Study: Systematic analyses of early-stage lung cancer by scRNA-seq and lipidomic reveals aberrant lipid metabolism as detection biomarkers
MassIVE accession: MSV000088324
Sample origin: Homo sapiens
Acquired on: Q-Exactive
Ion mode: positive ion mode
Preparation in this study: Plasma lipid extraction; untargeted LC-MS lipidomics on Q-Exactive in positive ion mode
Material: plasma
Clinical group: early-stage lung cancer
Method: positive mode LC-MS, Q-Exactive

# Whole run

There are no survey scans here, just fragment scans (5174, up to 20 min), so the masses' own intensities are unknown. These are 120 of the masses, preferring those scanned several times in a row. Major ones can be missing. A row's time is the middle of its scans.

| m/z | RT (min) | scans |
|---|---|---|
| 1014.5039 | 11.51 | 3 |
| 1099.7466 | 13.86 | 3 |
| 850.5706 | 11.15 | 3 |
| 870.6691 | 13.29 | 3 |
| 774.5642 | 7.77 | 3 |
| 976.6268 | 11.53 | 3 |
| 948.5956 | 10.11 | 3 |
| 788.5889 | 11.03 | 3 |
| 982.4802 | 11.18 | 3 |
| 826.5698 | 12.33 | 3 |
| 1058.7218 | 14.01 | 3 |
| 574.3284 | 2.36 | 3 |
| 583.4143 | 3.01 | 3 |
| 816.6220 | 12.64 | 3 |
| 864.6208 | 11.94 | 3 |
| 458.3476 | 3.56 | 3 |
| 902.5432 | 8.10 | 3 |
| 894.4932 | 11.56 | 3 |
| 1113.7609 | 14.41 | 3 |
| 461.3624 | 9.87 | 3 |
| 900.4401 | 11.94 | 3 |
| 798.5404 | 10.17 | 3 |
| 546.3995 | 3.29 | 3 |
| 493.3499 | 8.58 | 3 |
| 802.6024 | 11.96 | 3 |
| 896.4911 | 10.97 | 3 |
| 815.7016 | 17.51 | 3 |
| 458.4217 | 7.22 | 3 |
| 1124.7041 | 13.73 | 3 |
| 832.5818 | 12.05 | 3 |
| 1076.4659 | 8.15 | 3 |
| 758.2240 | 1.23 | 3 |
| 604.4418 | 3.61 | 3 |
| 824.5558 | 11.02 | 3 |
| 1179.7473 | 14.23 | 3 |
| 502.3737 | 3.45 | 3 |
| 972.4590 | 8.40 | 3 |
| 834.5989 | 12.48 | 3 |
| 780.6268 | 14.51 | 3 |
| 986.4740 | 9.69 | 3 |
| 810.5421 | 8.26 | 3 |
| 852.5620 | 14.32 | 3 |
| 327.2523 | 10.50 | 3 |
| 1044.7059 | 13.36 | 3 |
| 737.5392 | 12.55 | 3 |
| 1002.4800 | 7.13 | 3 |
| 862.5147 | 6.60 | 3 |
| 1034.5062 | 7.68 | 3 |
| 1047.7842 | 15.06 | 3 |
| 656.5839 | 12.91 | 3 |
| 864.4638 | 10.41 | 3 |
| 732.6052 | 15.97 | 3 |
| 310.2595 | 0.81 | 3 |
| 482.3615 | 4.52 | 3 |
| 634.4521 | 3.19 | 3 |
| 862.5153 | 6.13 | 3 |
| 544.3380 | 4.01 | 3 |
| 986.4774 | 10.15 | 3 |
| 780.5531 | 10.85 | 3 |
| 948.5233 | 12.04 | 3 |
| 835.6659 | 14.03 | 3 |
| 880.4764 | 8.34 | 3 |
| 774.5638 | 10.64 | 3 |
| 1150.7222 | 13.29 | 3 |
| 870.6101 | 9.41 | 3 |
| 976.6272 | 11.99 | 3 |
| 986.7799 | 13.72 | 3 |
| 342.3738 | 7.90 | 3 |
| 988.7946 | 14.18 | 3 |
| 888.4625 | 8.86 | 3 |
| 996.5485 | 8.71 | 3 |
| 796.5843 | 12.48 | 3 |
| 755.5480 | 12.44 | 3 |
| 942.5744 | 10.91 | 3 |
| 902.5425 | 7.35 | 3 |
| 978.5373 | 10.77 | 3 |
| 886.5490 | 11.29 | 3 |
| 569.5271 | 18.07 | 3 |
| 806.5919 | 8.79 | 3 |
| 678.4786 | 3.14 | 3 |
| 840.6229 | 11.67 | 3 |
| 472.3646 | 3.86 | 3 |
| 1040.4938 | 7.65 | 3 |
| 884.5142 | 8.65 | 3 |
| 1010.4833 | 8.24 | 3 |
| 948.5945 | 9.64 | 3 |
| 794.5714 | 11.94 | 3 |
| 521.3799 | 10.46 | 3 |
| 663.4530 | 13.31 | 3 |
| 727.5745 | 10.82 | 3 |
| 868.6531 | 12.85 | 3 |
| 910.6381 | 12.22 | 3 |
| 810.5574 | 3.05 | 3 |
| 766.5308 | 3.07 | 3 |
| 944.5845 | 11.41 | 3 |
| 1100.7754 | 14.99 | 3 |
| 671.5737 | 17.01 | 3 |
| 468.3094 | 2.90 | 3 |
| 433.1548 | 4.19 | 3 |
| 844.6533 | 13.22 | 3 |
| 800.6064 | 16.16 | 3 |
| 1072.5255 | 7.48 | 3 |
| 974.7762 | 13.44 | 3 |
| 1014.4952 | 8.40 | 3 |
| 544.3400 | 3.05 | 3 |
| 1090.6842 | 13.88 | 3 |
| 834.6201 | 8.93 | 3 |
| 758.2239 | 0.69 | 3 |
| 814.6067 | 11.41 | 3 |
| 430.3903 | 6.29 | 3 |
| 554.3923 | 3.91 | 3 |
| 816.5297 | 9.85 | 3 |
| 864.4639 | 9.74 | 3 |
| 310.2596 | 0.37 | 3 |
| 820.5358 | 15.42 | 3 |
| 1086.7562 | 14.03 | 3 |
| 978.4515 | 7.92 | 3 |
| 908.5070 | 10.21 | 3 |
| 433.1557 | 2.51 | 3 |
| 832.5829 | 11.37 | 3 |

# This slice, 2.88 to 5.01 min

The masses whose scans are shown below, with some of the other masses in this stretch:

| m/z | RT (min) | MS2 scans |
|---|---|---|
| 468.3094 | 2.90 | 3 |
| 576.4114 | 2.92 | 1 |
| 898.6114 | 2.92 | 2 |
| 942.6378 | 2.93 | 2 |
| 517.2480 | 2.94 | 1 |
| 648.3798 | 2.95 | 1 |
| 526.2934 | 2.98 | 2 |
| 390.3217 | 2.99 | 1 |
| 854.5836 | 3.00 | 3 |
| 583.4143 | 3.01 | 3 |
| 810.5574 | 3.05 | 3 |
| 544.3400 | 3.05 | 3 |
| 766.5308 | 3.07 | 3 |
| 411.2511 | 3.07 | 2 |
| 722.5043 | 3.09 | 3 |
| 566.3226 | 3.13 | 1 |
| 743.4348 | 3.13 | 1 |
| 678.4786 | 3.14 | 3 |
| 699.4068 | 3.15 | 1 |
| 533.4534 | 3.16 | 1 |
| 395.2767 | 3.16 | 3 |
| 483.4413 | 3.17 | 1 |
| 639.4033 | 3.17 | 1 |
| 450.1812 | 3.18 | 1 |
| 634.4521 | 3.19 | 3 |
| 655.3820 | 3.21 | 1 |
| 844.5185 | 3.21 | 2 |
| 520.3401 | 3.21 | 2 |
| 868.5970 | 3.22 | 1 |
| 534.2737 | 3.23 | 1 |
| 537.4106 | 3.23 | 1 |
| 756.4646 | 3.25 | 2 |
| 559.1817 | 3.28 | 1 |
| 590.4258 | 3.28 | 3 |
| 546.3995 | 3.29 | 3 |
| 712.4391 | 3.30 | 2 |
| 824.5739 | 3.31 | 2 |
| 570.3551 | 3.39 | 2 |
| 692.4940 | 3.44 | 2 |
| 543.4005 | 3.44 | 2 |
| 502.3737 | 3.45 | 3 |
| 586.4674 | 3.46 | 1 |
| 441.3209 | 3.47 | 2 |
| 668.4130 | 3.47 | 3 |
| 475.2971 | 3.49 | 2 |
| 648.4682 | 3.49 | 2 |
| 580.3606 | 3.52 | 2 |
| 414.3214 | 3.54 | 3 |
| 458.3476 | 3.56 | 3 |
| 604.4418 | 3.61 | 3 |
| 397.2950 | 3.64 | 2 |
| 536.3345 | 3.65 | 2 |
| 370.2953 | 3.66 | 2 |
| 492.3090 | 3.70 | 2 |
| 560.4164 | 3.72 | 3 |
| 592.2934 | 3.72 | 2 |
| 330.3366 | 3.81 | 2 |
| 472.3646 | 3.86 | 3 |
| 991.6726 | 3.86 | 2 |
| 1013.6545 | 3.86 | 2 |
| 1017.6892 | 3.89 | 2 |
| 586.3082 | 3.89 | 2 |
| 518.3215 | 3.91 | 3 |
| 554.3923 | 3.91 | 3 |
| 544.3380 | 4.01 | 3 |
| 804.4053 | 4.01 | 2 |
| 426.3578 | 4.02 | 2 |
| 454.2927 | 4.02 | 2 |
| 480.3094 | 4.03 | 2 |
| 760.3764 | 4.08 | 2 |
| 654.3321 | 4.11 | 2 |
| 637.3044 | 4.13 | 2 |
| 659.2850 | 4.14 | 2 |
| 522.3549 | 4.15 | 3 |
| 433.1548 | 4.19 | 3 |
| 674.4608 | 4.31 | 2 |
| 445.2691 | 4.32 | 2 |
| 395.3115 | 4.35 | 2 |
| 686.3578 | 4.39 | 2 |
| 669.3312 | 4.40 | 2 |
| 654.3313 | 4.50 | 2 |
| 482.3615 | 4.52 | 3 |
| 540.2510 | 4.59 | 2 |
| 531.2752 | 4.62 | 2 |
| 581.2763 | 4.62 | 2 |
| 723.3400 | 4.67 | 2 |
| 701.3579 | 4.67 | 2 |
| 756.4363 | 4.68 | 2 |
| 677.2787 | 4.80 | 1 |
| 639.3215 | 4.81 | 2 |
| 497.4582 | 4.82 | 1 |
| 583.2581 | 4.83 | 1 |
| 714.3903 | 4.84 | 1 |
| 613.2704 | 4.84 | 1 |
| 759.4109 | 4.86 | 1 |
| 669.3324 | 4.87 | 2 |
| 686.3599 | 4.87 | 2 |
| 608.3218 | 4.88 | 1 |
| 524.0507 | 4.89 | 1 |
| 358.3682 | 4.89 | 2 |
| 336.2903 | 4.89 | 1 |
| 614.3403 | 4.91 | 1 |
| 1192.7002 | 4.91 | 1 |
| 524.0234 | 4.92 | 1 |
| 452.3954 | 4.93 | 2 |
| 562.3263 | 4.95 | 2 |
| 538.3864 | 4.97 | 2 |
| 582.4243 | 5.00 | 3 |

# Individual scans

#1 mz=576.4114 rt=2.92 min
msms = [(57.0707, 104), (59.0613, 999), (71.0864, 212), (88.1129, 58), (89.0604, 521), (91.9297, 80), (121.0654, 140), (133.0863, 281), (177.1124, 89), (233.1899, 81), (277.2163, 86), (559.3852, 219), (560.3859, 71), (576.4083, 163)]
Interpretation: Composition C30H58NO9+; not identified further. Confidence 1.00.
Fragment ions: 57.0707: C4H9+; 71.0864: C5H11+; 89.0604: C4H9O2+; 121.0654: C8H9O+; 133.0863: C6H13O3+; 177.1124: C8H17O4+; 233.1899: C16H25O+; 277.2163: C18H29O2+; 559.3852: C30H55O9+ loss of NH3; 576.4083: precursor

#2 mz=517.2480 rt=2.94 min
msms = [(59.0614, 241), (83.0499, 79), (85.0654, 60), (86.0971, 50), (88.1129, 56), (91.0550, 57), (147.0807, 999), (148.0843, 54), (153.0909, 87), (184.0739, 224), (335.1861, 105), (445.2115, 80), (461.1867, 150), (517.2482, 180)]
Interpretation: Mass differences fit C4H8 to 461.1867. Fragments with one fitting formula: 91.0550 C7H7+, 88.1129 C5H14N+, 86.0971 C5H12N+, 59.0614 C2H7N2+. Formula: undetermined. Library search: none.

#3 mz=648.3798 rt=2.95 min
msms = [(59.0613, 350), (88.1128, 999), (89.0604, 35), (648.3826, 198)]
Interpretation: Fragments with one fitting formula: 88.1128 C5H14N+, 59.0613 C2H7N2+. Formula: undetermined. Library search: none.

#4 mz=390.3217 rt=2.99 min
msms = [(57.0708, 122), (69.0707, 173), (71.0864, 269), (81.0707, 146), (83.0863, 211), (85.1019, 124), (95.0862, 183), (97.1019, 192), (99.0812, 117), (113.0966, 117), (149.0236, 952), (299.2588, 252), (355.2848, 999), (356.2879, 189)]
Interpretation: Ion C21H44NO5+, likely [M+NH4]+ of C21H40O5; structure open. Confidence 0.99.
Fragment ions: 57.0708: C4H9+; 69.0707: C5H9+; 71.0864: C5H11+; 81.0707: C6H9+; 83.0863: C6H11+; 85.1019: C6H13+; 95.0862: C7H11+; 97.1019: C7H13+; 99.0812: C6H11O+; 113.0966: C7H13O+; 299.2588: C18H35O3+ loss of C3H9NO2; 355.2848: C21H39O4+ loss of H2O + NH3

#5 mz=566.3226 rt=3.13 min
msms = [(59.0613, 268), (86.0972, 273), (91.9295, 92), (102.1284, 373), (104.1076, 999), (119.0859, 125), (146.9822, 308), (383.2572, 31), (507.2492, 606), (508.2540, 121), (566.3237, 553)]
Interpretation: Tentatively the lipid LPC 20:4 (C28H50NO7P, [M+Na]+). Confidence 0.53.
Fragment ions: 86.0972: C5H12N+; 102.1284: C6H16N+; 104.1076: C5H14NO+; 119.0859: C9H11+; 146.9822: C2H5NaO4P+; 507.2492: C25H41NaO7P+ loss of C3H9N; 566.3237: precursor

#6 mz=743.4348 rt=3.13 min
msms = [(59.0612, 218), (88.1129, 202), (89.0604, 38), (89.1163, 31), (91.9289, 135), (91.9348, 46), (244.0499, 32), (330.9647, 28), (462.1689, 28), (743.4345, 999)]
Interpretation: Composition C37H68KO12+; not identified further. This ion alone may not settle the call.

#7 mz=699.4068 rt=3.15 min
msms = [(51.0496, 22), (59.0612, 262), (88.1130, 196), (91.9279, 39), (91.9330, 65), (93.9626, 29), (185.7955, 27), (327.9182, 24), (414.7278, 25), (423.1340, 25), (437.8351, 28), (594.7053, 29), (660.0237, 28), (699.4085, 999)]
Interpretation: Fragments with one fitting formula: 88.1130 C5H14N+, 59.0612 C2H7N2+. Formula: undetermined. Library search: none.

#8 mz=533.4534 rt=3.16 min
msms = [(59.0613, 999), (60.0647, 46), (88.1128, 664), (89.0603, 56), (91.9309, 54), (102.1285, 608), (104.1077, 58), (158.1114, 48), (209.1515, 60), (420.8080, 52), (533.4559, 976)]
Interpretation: Composition C32H62NaO4+; not identified further. This ion alone may not settle the call. Much of the strong signal is not assigned to this ion.

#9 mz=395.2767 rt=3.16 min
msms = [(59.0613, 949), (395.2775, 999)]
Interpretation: Composition C21H40NaO5+; not identified further. This ion alone may not settle the call.

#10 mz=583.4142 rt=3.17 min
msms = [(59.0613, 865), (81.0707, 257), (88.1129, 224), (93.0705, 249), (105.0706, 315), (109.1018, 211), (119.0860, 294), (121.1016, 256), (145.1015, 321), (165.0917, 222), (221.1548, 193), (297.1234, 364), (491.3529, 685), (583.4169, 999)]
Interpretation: Tentative composition C40H55O3+. Confidence 0.60.
Fragment ions: 81.0707: C6H9+; 93.0705: C7H9+; 105.0706: C8H9+; 109.1018: C8H13+; 119.0860: C9H11+; 121.1016: C9H13+; 145.1015: C11H13+; 165.0917: C10H13O2+; 221.1548: C14H21O2+; 491.3529: C33H47O3+ loss of C7H8; 583.4169: precursor
Chance of each structure for C40H54O3 [M+H]+: CC(C#CC1=C(C)CC(O)CC1(C)C)=CC=CC(C)=CC=CC=C(C)C=CC=C(C)C=CC(=O)C1(C)CC(O)CC1(C)C (in silico) 13%; something else 87%

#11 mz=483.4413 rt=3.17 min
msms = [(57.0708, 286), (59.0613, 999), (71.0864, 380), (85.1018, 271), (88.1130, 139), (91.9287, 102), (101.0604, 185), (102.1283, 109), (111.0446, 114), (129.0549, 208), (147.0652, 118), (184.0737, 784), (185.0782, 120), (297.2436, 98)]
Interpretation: Fragments with one fitting formula: 102.1283 C6H16N+, 88.1130 C5H14N+, 85.1018 C6H13+, 71.0864 C5H11+, 59.0613 C2H7N2+, 57.0708 C4H9+. Formula: undetermined. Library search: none.

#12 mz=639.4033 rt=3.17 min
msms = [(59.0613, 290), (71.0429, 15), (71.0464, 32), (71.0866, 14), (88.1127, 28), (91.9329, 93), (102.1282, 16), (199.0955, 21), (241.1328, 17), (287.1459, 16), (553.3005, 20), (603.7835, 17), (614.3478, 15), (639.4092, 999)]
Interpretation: Fragments with one fitting formula: 102.1282 C6H16N+, 88.1127 C5H14N+, 59.0613 C2H7N2+. Formula: undetermined. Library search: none.

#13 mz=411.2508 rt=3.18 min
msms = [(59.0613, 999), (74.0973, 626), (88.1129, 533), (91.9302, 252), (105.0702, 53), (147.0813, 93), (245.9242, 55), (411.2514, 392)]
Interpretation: Tentative composition C21H40KO5+. This ion alone may not settle the call. Much of the strong signal is not assigned to this ion.

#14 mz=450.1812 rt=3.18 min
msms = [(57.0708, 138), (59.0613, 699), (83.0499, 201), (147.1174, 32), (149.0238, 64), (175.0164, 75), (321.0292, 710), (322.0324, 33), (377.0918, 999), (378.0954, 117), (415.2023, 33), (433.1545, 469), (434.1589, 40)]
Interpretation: Mass differences fit NH3 to 433.1545. Fragments with one fitting formula: 59.0613 C2H7N2+, 57.0708 C4H9+. Candidate ion formulas, none certain: C20H28N5O5S+, score 0.18. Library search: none.

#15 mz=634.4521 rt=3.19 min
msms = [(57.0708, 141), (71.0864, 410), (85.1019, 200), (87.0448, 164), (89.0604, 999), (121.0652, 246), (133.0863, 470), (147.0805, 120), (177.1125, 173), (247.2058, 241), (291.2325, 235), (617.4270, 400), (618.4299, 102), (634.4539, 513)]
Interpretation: C33H60O10, seen as [M+NH4]+. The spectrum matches Nonoxynol-9, CCCCCCCCCc1ccc(OCCOCCOCCOCCOCCOCCOCCOCCOCCO)cc1 (MSI level 2). Compound class: Phenol ethers.
Fragment ions: 57.0708: C4H9+ from *CCCC; 71.0864: C5H11+ from *CCCCC; 85.1019: C6H13+ from *CCCCCC; 87.0448: C4H7O2+; 89.0604: C4H9O2+ from *CCOCCO; 121.0652: C8H9O+; 133.0863: C6H13O3+ from *CCOCCOCCO; 147.0805: C10H11O+; 177.1125: C8H17O4+ from *CCOCCOCCOCCO; 247.2058: C17H27O+ from *CCOc1ccc(CCCCCCCCC)cc1; 291.2325: C19H31O2+ from *CCOCCOc1ccc(CCCCCCCCC)cc1; 617.4270: C33H61O10+ loss of NH3; 634.4539: precursor

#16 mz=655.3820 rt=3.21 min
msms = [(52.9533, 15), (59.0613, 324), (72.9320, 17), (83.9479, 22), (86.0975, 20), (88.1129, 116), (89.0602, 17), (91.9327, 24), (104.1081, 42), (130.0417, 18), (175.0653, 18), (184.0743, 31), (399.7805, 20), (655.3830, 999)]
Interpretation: Appears at about the same time as scan 15, and the two masses fit one molecule, C33H60O10, as [M+NH4]+ there and [M+K]+ here. That would make the ion C33H60KO10+.

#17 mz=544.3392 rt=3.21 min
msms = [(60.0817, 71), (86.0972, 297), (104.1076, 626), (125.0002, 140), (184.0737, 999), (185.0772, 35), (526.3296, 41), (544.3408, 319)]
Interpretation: Elutes with scan 5, and the two masses fit one molecule, C28H50NO7P, as [M+Na]+ there and [M+H]+ here. Level 3: LPC 20:4 | C28H50NO7P | [M+H]+.
Fragment ions: 60.0817: C3H10N+; 86.0972: C5H12N+; 104.1076: C5H14NO+; 125.0002: C2H6O4P+; 526.3296: C28H49NO6P+ loss of H2O; 544.3408: precursor

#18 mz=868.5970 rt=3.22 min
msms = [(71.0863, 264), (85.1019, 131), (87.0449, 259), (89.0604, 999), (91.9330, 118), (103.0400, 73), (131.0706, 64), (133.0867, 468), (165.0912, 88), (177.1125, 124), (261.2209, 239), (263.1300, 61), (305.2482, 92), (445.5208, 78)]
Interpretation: Tentative composition C44H86NO15+. Confidence 0.59.
Fragment ions: 71.0863: C5H11+; 85.1019: C6H13+; 87.0449: C4H7O2+; 89.0604: C4H9O2+; 103.0400: C4H7O3+; 131.0706: C6H11O3+; 133.0867: C6H13O3+; 165.0912: C10H13O2+; 177.1125: C8H17O4+; 261.2209: C18H29O+; 263.1300: C15H19O4+; 305.2482: C20H33O2+
Chance of each structure for C44H82O15 [M+NH4]+: CCCCCCCCCCc1ccc(OCCOCCOCCOCCOCCOCCOCCOCCOCCOCCOCCOCCOCCOCCO)cc1 (in silico) 22%; something else 78%

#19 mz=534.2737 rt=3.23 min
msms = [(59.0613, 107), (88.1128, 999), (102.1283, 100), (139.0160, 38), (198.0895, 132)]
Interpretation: Candidate ion formulas, none certain: C29H41KN3O4+, score 0.72. Top candidate: [M+K]+ of C29H41N3O4. Under C29H41KN3O4+: fragments: 102.1283 C6H16N+, 88.1128 C5H14N+, 59.0613 C2H7N2+. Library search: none.

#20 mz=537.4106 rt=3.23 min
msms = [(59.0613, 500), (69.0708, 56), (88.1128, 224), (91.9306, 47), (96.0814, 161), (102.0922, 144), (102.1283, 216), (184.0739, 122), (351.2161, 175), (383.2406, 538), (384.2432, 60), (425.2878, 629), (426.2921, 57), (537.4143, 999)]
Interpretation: Fragments with one fitting formula: 102.1283 C6H16N+, 96.0814 C6H10N+, 88.1128 C5H14N+, 69.0708 C5H9+, 59.0613 C2H7N2+. Candidate ion formulas, none certain: C27H57N2O8+, score 0.10. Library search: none.

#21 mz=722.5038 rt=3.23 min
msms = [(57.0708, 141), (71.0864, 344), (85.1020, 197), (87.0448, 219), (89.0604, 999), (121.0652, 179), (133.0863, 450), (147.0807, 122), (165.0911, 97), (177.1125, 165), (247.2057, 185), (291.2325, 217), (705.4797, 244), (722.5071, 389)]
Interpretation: Tentatively CCCCCCCCCc1ccc(OCCOCCOCCOCCOCCOCCOCCOCCOCCOCCOCCO)cc1 or a related isomer (C37H68O12, [M+NH4]+). Confidence 0.52. Likely class: Phenol ethers.
Fragment ions: 57.0708: C4H9+; 71.0864: C5H11+; 85.1020: C6H13+; 87.0448: C4H7O2+; 89.0604: C4H9O2+; 121.0652: C8H9O+; 133.0863: C6H13O3+; 147.0807: C10H11O+; 165.0911: C10H13O2+; 177.1125: C8H17O4+; 247.2057: C17H27O+; 291.2325: C19H31O2+; 705.4797: C37H69O12+ loss of NH3; 722.5071: precursor
Chance of each structure for C37H68O12 [M+NH4]+: CCCCCCCCCc1ccc(OCCOCCOCCOCCOCCOCCOCCOCCOCCOCCOCCO)cc1 37%; CCCCCCC(C)(C)c1ccc(OCCOCCOCCOCCOCCOCCOCCOCCOCCOCCOCCO)cc1 11%; CCC(C)CCC(CC)c1ccc(OCCOCCOCCOCCOCCOCCOCCOCCOCCOCCOCCO)cc1 6%; something else 46%

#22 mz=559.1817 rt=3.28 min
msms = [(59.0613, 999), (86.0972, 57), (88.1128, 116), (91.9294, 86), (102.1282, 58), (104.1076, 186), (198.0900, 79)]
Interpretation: Fragments with one fitting formula: 104.1076 C5H14NO+, 102.1282 C6H16N+, 88.1128 C5H14N+, 86.0972 C5H12N+, 59.0613 C2H7N2+. Formula: undetermined. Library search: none.

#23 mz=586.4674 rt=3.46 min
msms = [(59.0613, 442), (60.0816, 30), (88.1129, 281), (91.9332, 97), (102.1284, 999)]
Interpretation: Fragments with one fitting formula: 102.1284 C6H16N+, 88.1129 C5H14N+, 59.0613 C2H7N2+. Formula: undetermined. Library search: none.

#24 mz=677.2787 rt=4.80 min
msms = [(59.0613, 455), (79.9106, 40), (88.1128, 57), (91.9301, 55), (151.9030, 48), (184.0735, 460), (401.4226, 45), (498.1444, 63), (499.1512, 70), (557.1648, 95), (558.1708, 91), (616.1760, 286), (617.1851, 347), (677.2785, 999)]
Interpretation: Fragments with one fitting formula: 88.1128 C5H14N+, 59.0613 C2H7N2+. Formula: undetermined. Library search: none.

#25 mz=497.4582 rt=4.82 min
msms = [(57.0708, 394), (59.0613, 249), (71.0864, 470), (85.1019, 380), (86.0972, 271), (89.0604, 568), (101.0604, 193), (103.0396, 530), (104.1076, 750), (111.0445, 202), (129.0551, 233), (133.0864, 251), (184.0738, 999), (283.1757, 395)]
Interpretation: Fragments with one fitting formula: 104.1076 C5H14NO+, 103.0396 C4H7O3+, 89.0604 C4H9O2+, 86.0972 C5H12N+, 85.1019 C6H13+, 71.0864 C5H11+, 59.0613 C2H7N2+, 57.0708 C4H9+. Formula: undetermined. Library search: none.

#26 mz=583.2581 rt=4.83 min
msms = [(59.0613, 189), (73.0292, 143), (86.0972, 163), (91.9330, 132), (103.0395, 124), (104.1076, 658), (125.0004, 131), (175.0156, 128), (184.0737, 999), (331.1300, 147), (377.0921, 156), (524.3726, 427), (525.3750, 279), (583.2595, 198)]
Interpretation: Fragments with one fitting formula: 104.1076 C5H14NO+, 103.0395 C4H7O3+, 86.0972 C5H12N+, 73.0292 C3H5O2+, 59.0613 C2H7N2+. Formula: undetermined. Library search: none.

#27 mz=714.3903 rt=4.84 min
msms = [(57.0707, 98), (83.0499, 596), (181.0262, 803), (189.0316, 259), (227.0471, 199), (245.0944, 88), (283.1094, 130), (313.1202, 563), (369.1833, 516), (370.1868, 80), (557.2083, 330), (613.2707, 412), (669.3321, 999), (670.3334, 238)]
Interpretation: Mass differences fit C2H7N to 669.3321. Fragments with one fitting formula: 57.0707 C4H9+. Formula: undetermined. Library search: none.

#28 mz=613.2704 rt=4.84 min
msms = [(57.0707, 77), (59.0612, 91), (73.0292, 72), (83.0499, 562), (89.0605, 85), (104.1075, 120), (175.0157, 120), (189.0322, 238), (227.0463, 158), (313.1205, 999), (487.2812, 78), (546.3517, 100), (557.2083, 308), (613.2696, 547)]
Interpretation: Mass differences fit C4H8 to 557.2083. Fragments with one fitting formula: 104.1075 C5H14NO+, 89.0605 C4H9O2+, 73.0292 C3H5O2+, 59.0612 C2H7N2+, 57.0707 C4H9+. Formula: undetermined. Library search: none.

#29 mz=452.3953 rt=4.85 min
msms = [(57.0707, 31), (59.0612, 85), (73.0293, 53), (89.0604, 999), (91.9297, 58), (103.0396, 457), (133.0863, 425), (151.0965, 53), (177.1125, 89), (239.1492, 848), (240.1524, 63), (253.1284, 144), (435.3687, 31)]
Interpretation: Likely CCCCCCCCCCCCCCOCCOCCOCCOCCOCCO or a close isomer (C24H50O6, [M+NH4]+). Confidence 0.74. Likely class: Organooxygen compounds.
Fragment ions: 73.0293: C3H5O2+; 103.0396: C4H7O3+; 151.0965: C6H15O4+; 239.1492: C10H23O6+

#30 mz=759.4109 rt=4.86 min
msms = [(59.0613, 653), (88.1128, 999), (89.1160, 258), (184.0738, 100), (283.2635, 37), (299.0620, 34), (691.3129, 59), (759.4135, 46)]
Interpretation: Fragments with one fitting formula: 88.1128 C5H14N+, 59.0613 C2H7N2+. Formula: undetermined. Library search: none.

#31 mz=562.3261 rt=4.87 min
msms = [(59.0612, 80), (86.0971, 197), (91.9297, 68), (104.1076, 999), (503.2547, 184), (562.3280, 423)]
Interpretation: Tentatively the lipid LPC 18:0 (C26H54NO7P, [M+K]+). Confidence 0.56.
Fragment ions: 86.0971: C5H12N+; 104.1076: C5H14NO+; 503.2547: C23H45KO7P+ loss of C3H9N; 562.3280: precursor

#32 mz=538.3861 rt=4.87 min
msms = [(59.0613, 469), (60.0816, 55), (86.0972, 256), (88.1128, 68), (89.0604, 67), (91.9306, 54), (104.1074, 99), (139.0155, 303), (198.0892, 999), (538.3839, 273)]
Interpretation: Ion C27H57NO7P+, likely [M+H]+ of C27H56NO7P; structure open. Confidence 0.84. Likely class: Glycerophospholipids.
Fragment ions: 60.0816: C3H10N+; 86.0972: C5H12N+; 88.1128: C5H14N+; 104.1074: C5H14NO+; 139.0155: C3H8O4P+; 198.0892: C6H17NO4P+; 538.3839: precursor
Chance of each structure: CCCCCCCCCCCCCCCCOCC(COP(=O)(OC)OCC[N+](C)(C)C)OC(C)=O as [M]+ 12%; CCCCCCCCCCCCCCCCCC(=O)OCC(O)COP(=O)([O-])OCCC[N+](C)(C)C as [M+H]+ 5%; CCCCCCCCCCCCCCCCCC(=O)OCC(COP(=O)(O)OCC[N+](C)(C)C)OC as [M+H]+ 3%; something else 80%

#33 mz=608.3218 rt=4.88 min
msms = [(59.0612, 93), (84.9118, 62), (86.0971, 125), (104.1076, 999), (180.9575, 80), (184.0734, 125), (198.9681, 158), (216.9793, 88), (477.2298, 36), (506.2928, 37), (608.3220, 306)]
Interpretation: Fragments with one fitting formula: 104.1076 C5H14NO+, 86.0971 C5H12N+, 59.0612 C2H7N2+. Formula: undetermined. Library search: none.

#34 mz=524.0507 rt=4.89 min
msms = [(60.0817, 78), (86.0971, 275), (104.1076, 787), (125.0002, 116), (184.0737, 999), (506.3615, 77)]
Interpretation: Fragments with one fitting formula: 104.1076 C5H14NO+, 86.0971 C5H12N+, 60.0817 C3H10N+. Candidate ion formulas, none certain: C15H19NNaO18+, score 0.11. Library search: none.

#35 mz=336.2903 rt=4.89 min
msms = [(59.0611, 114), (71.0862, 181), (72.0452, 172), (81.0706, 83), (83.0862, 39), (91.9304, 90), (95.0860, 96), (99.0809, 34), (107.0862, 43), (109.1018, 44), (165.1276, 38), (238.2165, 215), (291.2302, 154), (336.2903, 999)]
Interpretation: Tentative composition C21H38NO2+. This spectrum alone may not be enough to confirm it. Confidence 0.76.
Fragment ions: 71.0862: C5H11+; 72.0452: C3H6NO+; 81.0706: C6H9+; 83.0862: C6H11+; 95.0860: C7H11+; 99.0809: C6H11O+; 107.0862: C8H11+; 109.1018: C8H13+; 165.1276: C11H17O+ loss of C10H21NO; 238.2165: C15H28NO+ loss of C6H10O; 336.2903: precursor
Chance of each structure for C21H38NO2 [M]+: C[N+](C)(CCCCCCCCCCC(O)CO)Cc1ccccc1 (in silico) 13%; something else 87%

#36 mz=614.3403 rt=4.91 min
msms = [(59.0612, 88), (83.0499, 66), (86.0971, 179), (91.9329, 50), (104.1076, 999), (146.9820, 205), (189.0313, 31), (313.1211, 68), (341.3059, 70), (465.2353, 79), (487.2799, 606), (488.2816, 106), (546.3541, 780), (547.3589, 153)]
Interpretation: Fragments with one fitting formula: 104.1076 C5H14NO+, 86.0971 C5H12N+, 59.0612 C2H7N2+. Formula: undetermined. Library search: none.

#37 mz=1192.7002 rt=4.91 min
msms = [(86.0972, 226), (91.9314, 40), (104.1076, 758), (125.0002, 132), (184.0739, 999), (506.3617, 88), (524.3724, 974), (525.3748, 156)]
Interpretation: Fragments with one fitting formula: 104.1076 C5H14NO+, 86.0972 C5H12N+. Formula: undetermined. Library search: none.

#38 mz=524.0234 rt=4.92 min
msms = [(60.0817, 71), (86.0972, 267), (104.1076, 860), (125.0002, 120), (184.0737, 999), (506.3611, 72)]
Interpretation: Fragments with one fitting formula: 104.1076 C5H14NO+, 86.0972 C5H12N+, 60.0817 C3H10N+. Formula: undetermined. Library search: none.

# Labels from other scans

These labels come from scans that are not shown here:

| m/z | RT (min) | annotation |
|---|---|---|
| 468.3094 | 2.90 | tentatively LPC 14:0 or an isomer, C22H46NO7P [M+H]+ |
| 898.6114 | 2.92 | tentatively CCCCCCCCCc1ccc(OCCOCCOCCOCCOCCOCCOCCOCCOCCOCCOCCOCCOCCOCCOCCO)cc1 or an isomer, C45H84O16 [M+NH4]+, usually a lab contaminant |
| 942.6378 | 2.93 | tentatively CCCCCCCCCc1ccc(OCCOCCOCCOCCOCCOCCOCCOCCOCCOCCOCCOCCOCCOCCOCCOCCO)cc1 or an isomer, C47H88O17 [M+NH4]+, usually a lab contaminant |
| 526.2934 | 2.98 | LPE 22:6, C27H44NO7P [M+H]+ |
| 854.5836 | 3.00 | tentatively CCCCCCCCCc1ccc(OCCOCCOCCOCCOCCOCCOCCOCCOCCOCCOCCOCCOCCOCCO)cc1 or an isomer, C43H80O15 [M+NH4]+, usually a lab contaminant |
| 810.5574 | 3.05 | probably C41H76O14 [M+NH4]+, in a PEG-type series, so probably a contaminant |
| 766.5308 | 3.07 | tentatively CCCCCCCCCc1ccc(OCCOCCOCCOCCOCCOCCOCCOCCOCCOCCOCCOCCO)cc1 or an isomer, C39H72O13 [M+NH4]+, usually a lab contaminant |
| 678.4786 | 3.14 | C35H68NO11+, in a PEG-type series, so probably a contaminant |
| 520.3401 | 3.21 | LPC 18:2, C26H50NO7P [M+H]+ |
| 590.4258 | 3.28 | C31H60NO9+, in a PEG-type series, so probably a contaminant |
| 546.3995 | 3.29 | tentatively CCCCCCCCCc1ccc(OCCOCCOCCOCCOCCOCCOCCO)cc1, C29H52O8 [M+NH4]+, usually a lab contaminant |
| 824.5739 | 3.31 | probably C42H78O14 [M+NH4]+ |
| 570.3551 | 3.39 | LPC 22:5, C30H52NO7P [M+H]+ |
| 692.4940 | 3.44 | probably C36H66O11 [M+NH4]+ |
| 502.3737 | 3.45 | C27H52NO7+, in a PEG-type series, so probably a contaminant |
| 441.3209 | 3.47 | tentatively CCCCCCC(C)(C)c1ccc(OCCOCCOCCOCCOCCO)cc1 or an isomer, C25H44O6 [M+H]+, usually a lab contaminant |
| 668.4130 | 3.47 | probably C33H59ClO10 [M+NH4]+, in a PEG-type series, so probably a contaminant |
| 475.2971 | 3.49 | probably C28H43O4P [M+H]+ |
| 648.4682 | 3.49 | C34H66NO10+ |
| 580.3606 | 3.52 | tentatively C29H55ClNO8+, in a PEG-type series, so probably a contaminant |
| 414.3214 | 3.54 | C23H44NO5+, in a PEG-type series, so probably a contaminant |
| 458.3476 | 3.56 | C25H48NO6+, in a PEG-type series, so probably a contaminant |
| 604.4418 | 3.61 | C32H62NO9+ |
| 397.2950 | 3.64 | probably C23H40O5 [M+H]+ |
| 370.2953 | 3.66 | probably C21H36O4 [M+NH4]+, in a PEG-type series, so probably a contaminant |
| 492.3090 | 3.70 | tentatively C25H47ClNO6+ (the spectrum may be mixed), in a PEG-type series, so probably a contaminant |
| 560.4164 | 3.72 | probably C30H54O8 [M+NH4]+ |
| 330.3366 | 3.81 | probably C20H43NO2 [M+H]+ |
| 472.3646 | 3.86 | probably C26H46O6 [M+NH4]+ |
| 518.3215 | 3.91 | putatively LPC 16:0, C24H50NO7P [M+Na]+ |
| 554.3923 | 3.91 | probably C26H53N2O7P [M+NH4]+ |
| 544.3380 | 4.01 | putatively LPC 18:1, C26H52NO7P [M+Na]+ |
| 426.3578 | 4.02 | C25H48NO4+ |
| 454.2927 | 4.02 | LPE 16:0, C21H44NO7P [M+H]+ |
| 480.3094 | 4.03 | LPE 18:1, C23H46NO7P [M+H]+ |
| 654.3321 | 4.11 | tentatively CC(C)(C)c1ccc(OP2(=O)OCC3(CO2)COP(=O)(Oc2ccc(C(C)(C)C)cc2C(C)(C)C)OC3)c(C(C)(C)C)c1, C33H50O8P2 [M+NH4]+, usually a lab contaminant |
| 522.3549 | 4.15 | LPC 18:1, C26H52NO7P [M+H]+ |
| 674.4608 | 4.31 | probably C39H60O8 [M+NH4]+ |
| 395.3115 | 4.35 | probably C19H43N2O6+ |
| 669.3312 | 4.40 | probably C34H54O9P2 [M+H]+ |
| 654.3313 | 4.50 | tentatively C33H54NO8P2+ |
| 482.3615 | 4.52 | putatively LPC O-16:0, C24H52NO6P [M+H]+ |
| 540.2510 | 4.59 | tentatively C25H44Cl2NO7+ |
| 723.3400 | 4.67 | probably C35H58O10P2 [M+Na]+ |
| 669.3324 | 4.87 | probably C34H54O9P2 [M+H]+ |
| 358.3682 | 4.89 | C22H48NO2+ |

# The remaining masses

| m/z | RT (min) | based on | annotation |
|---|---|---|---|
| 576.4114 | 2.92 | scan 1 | C30H58NO9+ |
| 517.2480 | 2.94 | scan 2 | no label |
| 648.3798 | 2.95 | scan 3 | no label |
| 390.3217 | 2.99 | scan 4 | probably C21H40O5 [M+NH4]+ |
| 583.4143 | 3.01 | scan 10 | tentatively C40H55O3+ |
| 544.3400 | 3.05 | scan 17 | LPC 20:4, C28H50NO7P [M+H]+ |
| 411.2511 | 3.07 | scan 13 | tentatively C21H40KO5+ (the spectrum may be mixed) |
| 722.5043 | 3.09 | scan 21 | tentatively CCCCCCCCCc1ccc(OCCOCCOCCOCCOCCOCCOCCOCCOCCOCCOCCO)cc1 or an isomer, C37H68O12 [M+NH4]+, usually a lab contaminant |
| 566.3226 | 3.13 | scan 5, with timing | probably [M+Na]+ of the molecule that gives 544.3400 (LPC 20:4) |
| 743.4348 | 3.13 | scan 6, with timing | probably [M+K]+ of the molecule that gives 722.5043 (C37H68O12), usually a lab contaminant |
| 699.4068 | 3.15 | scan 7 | no label |
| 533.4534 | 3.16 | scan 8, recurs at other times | probably C32H62NaO4+ (the spectrum may be mixed) (perhaps background, or a peak's tail) |
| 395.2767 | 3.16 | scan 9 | probably C21H40NaO5+ |
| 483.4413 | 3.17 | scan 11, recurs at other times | no label (perhaps background, or a peak's tail) |
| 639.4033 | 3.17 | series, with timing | probably [M+Na]+ of the molecule that gives 634.4521 (putatively Nonoxynol-9), usually a lab contaminant |
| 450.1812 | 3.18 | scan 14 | no label |
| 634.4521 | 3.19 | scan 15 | putatively Nonoxynol-9, C33H60O10 [M+NH4]+, usually a lab contaminant |
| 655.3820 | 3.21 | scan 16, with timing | probably [M+K]+ of the molecule that gives 634.4521 (putatively Nonoxynol-9), usually a lab contaminant |
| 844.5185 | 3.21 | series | likely an ethoxylated polymer, one of a series with steps of C2H4O |
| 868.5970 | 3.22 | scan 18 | tentatively C44H86NO15+ |
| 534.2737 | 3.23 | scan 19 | no label |
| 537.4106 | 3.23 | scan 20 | no label |
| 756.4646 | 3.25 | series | likely an ethoxylated polymer, one of a series with steps of C2H4O |
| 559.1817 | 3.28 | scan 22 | no label |
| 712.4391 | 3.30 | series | likely an ethoxylated polymer, one of a series with steps of C2H4O |
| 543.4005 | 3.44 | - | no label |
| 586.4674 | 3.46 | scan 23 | no label |
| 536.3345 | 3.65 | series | likely an ethoxylated polymer, one of a series with steps of C2H4O |
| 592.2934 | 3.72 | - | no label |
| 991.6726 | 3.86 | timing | probably [2M+H]+ of the molecule that gives 518.3215 (putatively LPC 16:0) |
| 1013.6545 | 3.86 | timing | probably [2M+Na]+ of the molecule that gives 518.3215 (putatively LPC 16:0) |
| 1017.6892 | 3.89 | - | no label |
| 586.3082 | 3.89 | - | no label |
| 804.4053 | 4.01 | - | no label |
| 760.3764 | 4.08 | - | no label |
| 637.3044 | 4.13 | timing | probably [M+H]+ of the molecule that gives 654.3321 (C33H50O8P2), usually a lab contaminant |
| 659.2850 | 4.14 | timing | probably [M+Na]+ of the molecule that gives 654.3321 (C33H50O8P2), usually a lab contaminant |
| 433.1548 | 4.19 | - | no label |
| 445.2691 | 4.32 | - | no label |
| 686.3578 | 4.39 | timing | probably [M+NH4]+ of the molecule that gives 669.3312 (C34H54O9P2) |
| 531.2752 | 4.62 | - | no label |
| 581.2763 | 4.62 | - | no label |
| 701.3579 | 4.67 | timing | probably [M+H]+ of the molecule that gives 723.3400 (C35H58O10P2) |
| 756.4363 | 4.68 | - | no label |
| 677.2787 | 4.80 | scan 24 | no label |
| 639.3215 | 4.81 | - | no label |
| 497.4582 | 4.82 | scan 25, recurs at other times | no label (perhaps background, or a peak's tail) |
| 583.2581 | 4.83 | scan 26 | no label |
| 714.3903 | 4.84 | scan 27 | no label |
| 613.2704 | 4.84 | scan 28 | no label |
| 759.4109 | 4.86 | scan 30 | no label |
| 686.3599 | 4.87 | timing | probably [M+NH4]+ of the molecule that gives 669.3324 (C34H54O9P2) |
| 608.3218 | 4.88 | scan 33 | no label |
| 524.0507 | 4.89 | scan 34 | no label |
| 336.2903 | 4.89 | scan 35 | tentatively C21H38NO2+ |
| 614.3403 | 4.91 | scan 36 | no label |
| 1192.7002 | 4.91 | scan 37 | no label |
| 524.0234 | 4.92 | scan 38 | no label |
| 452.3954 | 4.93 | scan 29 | likely CCCCCCCCCCCCCCOCCOCCOCCOCCOCCO or an isomer, C24H50O6 [M+NH4]+, usually a lab contaminant |
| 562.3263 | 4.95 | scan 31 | tentatively LPC 18:0, C26H54NO7P [M+K]+ |
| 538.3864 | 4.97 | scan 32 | probably C27H56NO7P [M+H]+ |
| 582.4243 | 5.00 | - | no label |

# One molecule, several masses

- At 3.05 min, 2 masses probably come from one molecule, LPC 20:4 (C28H50NO7P): 544.3400 [M+H]+ and 566.3226 [M+Na]+.
- At 3.09 min, 2 masses probably come from one molecule, tentatively CCCCCCCCCc1ccc(OCCOCCOCCOCCOCCOCCOCCOCCOCCOCCOCCO)cc1 or an isomer (C37H68O12), usually a lab contaminant: 722.5043 [M+NH4]+ and 743.4348 [M+K]+.
- At 3.19 min, 3 masses probably come from one molecule, putatively Nonoxynol-9 (C33H60O10), usually a lab contaminant: 634.4521 [M+NH4]+, 639.4033 [M+Na]+ and 655.3820 [M+K]+.
- At 3.91 min, 3 masses probably come from one molecule, putatively LPC 16:0 (C24H50NO7P): 518.3215 [M+Na]+, 991.6726 [2M+H]+ and 1013.6545 [2M+Na]+.
- At 4.11 min, 3 masses probably come from one molecule, tentatively CC(C)(C)c1ccc(OP2(=O)OCC3(CO2)COP(=O)(Oc2ccc(C(C)(C)C)cc2C(C)(C)C)OC3)c(C(C)(C)C)c1 (C33H50O8P2), usually a lab contaminant: 654.3321 [M+NH4]+, 637.3044 [M+H]+ and 659.2850 [M+Na]+.
- At 4.40 min, 2 masses probably come from one molecule, C34H54O9P2: 669.3312 [M+H]+ and 686.3578 [M+NH4]+.
- At 4.67 min, 2 masses probably come from one molecule, C35H58O10P2: 723.3400 [M+Na]+ and 701.3579 [M+H]+.
- At 4.87 min, 2 masses probably come from one molecule, C34H54O9P2: 669.3324 [M+H]+ and 686.3599 [M+NH4]+.